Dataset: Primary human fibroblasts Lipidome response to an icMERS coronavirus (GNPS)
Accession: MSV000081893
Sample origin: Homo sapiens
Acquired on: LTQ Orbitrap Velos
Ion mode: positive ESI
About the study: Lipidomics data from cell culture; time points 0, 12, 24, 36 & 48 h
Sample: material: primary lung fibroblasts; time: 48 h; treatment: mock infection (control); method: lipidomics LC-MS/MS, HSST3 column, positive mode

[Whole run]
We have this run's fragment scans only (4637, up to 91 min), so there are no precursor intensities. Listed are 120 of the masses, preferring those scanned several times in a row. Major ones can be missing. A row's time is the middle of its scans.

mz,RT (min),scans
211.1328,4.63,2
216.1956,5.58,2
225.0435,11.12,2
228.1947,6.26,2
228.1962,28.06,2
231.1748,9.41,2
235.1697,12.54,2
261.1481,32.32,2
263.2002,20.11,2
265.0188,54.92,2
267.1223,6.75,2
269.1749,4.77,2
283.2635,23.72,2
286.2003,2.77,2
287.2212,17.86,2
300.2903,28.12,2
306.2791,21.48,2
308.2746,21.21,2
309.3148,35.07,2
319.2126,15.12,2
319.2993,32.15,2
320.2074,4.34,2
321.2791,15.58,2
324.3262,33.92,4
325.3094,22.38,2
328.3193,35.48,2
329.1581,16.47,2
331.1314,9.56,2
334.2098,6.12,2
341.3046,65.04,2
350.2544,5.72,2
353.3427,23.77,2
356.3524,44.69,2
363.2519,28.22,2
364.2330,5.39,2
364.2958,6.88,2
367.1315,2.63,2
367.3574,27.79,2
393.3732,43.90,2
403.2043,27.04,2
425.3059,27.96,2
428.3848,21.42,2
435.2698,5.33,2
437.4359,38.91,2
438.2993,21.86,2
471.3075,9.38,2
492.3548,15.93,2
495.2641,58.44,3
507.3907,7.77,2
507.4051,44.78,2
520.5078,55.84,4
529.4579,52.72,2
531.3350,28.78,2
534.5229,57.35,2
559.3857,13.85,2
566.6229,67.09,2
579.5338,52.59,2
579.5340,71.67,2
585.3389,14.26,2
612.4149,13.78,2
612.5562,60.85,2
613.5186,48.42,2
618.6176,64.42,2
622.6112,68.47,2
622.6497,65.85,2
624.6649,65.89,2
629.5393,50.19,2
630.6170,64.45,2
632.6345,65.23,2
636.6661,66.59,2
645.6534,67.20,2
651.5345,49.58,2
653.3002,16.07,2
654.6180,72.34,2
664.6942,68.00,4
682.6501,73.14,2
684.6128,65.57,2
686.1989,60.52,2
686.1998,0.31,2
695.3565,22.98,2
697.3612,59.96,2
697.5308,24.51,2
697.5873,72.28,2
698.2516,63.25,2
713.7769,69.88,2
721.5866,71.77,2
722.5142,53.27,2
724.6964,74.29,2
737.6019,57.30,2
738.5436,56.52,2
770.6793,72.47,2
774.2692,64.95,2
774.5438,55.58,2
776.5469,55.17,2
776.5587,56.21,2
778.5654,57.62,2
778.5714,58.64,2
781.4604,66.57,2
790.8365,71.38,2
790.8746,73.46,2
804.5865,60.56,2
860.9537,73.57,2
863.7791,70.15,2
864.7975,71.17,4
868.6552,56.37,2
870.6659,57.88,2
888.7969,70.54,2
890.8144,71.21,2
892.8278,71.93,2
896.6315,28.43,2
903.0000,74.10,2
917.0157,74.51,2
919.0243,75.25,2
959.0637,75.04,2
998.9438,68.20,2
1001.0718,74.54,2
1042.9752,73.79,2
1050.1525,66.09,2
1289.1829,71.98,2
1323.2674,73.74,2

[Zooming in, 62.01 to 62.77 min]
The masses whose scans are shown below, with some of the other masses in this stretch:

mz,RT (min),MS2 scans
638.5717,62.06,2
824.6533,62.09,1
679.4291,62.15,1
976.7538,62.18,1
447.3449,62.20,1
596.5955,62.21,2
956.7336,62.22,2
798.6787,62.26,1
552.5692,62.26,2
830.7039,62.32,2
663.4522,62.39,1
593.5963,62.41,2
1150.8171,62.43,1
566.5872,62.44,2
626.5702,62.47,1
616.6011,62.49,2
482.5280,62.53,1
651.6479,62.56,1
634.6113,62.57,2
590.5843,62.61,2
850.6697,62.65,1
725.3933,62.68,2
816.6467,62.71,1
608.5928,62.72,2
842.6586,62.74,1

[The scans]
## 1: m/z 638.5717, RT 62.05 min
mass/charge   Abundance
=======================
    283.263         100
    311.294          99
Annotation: Ion C39H76NO5+, likely [M+NH4]+ of C39H72O5; structure open.
Peaks: 283.263: C18H35O2+; 311.294: C20H39O2+

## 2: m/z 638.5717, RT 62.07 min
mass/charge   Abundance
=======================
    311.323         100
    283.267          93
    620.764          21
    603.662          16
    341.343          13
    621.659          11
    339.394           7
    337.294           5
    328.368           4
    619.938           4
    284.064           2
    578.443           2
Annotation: Best ion formula, uncertain: C39H76NO5+. Much of the strong signal is not assigned to this ion.

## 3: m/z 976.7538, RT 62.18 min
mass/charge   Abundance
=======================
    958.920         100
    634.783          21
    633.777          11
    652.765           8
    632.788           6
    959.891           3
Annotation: Best ion formula, uncertain: C54H104NO13+. What was isolated is the M+2 isotope of that ion.

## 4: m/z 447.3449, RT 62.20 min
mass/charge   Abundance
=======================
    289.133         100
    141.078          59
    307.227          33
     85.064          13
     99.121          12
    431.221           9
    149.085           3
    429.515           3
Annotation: Best ion formula, uncertain: C28H47O4+. This scan alone may not settle the call. Much of the strong signal is not assigned to this ion.

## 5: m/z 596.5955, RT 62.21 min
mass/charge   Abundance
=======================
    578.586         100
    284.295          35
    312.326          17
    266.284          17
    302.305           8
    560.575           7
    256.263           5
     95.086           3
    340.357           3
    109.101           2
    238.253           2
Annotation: Ion C38H78NO3+, likely [M+H]+ of C38H77NO3; structure open. Likely class: Sphingolipids.
Peaks: 256.263: C16H34NO+; 266.284: C18H36N+; 284.295: C18H38NO+; 302.305: C18H40NO2+; 312.326: C20H42NO+; 560.575: C38H74NO+ (loss of 2 H2O); 578.586: C38H76NO2+ (loss of H2O)

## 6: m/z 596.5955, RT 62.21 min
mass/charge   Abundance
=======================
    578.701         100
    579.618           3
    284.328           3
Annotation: Composition C38H78NO3+; not identified further. This scan alone may not settle the call. Much of the strong signal is not assigned to this ion.

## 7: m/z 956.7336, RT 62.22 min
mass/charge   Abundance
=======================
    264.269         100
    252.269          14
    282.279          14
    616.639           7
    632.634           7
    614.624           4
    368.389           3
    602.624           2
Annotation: Tentatively the lipid Hex2Cer 42:1;O2 (C54H103NO13, [M+H-H2O]+). This scan alone may not settle the call.
Peaks: 252.269: C17H34N+; 264.269: C18H34N+; 282.279: C18H36NO+; 616.639: C42H82NO+; 632.634: C42H82NO2+

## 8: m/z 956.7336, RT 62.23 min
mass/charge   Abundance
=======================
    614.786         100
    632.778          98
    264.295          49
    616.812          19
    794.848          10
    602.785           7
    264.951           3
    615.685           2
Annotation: Composition C54H102NO12+; not identified further. This scan alone may not settle the call. Much of the strong signal is not assigned to this ion.

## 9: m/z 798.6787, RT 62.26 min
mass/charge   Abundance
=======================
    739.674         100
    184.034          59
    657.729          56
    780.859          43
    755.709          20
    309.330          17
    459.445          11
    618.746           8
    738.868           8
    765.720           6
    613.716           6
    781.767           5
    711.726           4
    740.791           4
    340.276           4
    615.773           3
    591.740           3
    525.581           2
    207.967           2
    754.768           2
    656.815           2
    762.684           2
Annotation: Best ion formula, uncertain: C47H92NO8+. This scan alone may not settle the call. Much of the strong signal is not assigned to this ion.

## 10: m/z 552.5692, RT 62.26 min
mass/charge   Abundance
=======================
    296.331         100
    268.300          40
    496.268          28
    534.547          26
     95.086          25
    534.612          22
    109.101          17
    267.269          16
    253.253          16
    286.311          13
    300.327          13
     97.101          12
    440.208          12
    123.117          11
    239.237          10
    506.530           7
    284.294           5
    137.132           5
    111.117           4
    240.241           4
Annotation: Ion C36H74NO2+, likely [M+H]+ of C36H73NO2; structure open.
Structure candidates for C36H73NO2 [M+H]+, most likely first: 0.06 N-(1-hydroxyoctadecan-2-yl)octadecanamide, CCCCCCCCCCCCCCCCCC(=O)NC(CO)CCCCCCCCCCCCCCCC; 0.05 N-hydroxy-N-octadecyloctadecanamide, CCCCCCCCCCCCCCCCCCN(O)C(=O)CCCCCCCCCCCCCCCCC; 0.89 something else
Peaks: 95.086: C7H11+; 97.101: C7H13+; 109.101: C8H13+; 111.117: C8H15+; 123.117: C9H15+; 137.132: C10H17+; 239.237: C16H31O+; 253.253: C17H33O+; 267.269: C18H35O+; 268.300: C18H38N+; 284.294: C18H38NO+; 286.311: C18H40NO+; 296.331: C20H42N+; 300.327: C19H42NO+; 506.530: C34H68NO+ (loss of C2H6O)

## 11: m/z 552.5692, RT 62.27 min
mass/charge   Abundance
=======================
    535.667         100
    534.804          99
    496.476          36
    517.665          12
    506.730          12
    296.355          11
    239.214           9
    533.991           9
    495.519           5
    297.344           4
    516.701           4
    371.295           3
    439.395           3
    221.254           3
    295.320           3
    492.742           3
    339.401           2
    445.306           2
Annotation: Composition C36H74NO2+; not identified further. This scan alone may not settle the call.

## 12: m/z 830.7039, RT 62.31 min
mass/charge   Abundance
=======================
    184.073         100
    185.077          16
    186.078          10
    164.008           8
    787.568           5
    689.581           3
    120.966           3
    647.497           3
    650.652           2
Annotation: Ion C48H97NO7P+, likely [M+H]+ of C48H96NO7P; structure open. Likely class: Glycerophospholipids.
Peaks: 184.073: C5H15NO4P+

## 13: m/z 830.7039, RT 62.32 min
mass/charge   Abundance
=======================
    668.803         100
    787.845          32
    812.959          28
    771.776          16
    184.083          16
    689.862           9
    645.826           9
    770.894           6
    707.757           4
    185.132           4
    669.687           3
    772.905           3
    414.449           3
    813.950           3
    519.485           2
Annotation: Composition C48H97NO7P+; not identified further. This scan alone may not settle the call. Much of the strong signal is not assigned to this ion.

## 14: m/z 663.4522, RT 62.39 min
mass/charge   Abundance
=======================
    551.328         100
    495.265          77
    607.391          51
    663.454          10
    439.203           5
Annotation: [M+H]+ of C42H63O4P; probably Tris(2,4-di-tert-butylphenyl)phosphate, CC(C)(C)c1ccc(OP(=O)(Oc2ccc(C(C)(C)C)cc2C(C)(C)C)Oc2ccc(C(C)(C)C)cc2C(C)(C)C)c(C(C)(C)C)c1 or a near isomer. Likely class: Organic phosphoric acids and derivatives.
Structure candidates for C42H63O4P [M+H]+, most likely first: 0.40 Tris(2,4-di-tert-butylphenyl)phosphate, CC(C)(C)c1ccc(OP(=O)(Oc2ccc(C(C)(C)C)cc2C(C)(C)C)Oc2ccc(C(C)(C)C)cc2C(C)(C)C)c(C(C)(C)C)c1; 0.04 tris(3,5-ditert-butylphenyl) phosphate, CC(C)(C)c1cc(OP(=O)(Oc2cc(C(C)(C)C)cc(C(C)(C)C)c2)Oc2cc(C(C)(C)C)cc(C(C)(C)C)c2)cc(C(C)(C)C)c1; 0.56 something else
Peaks: 439.203: C26H32O4P+; 495.265: C30H40O4P+; 551.328: C34H48O4P+; 607.391: C38H56O4P+ (loss of C4H8); 663.454: C42H64O4P+ (precursor)

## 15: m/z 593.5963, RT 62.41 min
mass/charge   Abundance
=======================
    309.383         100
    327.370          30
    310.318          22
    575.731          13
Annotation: Composition C38H77N2O2+; not identified further. This scan alone may not settle the call. Much of the strong signal is not assigned to this ion.

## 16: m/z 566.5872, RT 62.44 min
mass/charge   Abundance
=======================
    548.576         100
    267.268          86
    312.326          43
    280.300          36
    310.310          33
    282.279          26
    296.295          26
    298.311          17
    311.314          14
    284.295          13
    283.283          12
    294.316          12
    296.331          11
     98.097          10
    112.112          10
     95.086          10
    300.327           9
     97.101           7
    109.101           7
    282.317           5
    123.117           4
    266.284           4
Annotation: Ion C37H76NO2+, likely [M+H]+ of C37H75NO2; structure open.
Peaks: 95.086: C7H11+; 97.101: C7H13+; 98.097: C6H12N+; 109.101: C8H13+; 112.112: C7H14N+; 267.268: C18H35O+; 280.300: C19H38N+; 282.279: C18H36NO+; 282.317: C19H40N+; 284.295: C18H38NO+; 294.316: C20H40N+; 296.295: C19H38NO+; 296.331: C20H42N+; 298.311: C19H40NO+; 300.327: C19H42NO+; 310.310: C20H40NO+; 312.326: C20H42NO+; 548.576: C37H74NO+ (loss of H2O)

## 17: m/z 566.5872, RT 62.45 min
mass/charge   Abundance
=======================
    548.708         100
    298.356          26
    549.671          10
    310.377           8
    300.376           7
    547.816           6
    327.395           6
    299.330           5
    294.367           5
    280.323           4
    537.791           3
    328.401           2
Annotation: Composition C37H76NO2+; not identified further. This scan alone may not settle the call. Much of the strong signal is not assigned to this ion.

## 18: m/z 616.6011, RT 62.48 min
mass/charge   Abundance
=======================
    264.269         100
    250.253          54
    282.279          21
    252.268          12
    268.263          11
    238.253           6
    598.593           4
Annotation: ceramide; Cer 41:2;O2; C41H79NO3; [M+H-H2O]+.
Peaks: 238.253: C16H32N+; 250.253: C17H32N+; 252.268: C17H34N+; 264.269: C18H34N+; 268.263: C17H34NO+; 282.279: C18H36NO+

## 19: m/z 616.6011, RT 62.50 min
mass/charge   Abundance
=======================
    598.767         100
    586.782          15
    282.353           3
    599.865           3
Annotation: Composition C41H78NO2+; not identified further. This scan alone may not settle the call. Much of the strong signal is not assigned to this ion.

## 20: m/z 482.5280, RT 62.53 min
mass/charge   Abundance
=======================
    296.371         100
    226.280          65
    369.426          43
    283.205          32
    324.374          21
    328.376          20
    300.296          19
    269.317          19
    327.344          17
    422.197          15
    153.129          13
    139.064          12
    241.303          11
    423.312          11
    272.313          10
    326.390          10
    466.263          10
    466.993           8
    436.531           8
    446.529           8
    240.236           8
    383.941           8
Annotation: Best ion formula, uncertain: C32H68NO+. This scan alone may not settle the call. Much of the strong signal is not assigned to this ion.

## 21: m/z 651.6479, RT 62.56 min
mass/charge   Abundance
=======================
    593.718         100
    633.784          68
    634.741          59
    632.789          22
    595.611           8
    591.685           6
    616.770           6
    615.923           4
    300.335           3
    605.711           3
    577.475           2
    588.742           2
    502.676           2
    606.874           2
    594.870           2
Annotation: Likely inorganic or metal-containing ion.

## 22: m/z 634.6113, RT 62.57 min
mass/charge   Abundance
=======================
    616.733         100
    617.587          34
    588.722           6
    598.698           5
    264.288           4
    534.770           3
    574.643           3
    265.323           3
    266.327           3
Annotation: Appears at about the same time as scan 18, and together they fit one molecule, C41H79NO3, as [M+H-H2O]+ there and [M+H]+ here. So this ion is probably C41H80NO3+.

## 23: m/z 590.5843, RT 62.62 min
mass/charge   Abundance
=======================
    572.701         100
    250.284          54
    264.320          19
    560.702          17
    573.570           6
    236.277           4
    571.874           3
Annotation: Composition C39H76NO2+; not identified further. This scan alone may not settle the call. Much of the strong signal is not assigned to this ion.

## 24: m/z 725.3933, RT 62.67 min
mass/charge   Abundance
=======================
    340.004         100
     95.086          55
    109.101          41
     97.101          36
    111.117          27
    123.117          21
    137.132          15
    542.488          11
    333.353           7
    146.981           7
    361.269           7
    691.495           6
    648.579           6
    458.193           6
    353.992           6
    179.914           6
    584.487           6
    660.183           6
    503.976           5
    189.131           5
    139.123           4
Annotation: By mass alone: 111.117 C8H15+, 97.101 C7H13+.

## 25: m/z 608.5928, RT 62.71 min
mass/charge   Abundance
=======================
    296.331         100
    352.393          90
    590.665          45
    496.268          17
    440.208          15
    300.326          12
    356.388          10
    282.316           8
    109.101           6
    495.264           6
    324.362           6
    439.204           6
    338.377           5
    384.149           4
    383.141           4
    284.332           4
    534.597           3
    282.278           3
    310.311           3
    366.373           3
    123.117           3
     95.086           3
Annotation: Ion C39H78NO3+, likely [M+H]+ of C39H77NO3; structure open.
Peaks: 109.101: C8H13+; 282.316: C19H40N+; 296.331: C20H42N+; 300.326: C19H42NO+; 324.362: C22H46N+; 338.377: C23H48N+; 352.393: C24H50N+; 356.388: C23H50NO+

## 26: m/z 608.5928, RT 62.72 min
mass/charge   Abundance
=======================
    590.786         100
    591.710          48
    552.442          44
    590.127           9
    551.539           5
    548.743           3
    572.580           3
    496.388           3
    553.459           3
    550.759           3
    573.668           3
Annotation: Composition C39H78NO3+; not identified further. This scan alone may not settle the call.

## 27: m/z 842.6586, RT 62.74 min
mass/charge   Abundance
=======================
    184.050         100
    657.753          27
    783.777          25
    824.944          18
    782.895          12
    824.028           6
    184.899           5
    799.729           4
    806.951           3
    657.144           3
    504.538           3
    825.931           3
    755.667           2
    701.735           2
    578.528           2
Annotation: Ion C48H93NO8P+, likely [M+H]+ of C48H92NO8P; structure open. This scan alone may not settle the call.

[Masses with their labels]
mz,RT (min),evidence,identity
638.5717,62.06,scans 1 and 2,probably C39H72O5 [M+NH4]+
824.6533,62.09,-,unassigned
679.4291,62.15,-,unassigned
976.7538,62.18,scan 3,perhaps an isotope peak of C54H104NO13+
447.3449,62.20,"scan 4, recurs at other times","tentatively C28H47O4+ (the spectrum may be mixed) (perhaps background, or a peak's tail)"
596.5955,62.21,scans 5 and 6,probably C38H77NO3 [M+H]+
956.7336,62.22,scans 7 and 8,"tentatively Hex2Cer 42:1;O2, C54H103NO13 [M+H-H2O]+"
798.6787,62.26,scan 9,tentatively C47H92NO8+ (the spectrum may be mixed)
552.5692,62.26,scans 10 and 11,probably C36H73NO2 [M+H]+
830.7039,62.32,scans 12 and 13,probably C48H96NO7P [M+H]+
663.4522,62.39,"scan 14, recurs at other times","likely Tris(2,4-di-tert-butylphenyl)phosphate or an isomer, C42H63O4P [M+H]+, usually a lab contaminant (perhaps background, or a peak's tail)"
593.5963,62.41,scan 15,probably C38H77N2O2+ (the spectrum may be mixed)
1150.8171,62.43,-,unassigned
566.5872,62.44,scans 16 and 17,probably C37H75NO2 [M+H]+
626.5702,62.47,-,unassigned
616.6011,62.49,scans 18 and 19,"Cer 41:2;O2, C41H79NO3 [M+H-H2O]+"
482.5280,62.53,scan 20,tentatively C32H68NO+ (the spectrum may be mixed)
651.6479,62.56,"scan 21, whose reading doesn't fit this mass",unassigned
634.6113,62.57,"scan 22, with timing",probably [M+H]+ of the molecule that gives 616.6011 (Cer 41:2;O2)
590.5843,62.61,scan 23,probably C39H76NO2+ (the spectrum may be mixed)
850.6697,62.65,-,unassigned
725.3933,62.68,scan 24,unassigned
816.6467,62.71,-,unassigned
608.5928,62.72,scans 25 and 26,probably C39H77NO3 [M+H]+
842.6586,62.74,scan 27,probably C48H92NO8P [M+H]+

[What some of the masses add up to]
- At 62.49 min, 2 masses probably come from one molecule, Cer 41:2;O2 (C41H79NO3): 616.6011 [M+H-H2O]+ and 634.6113 [M+H]+.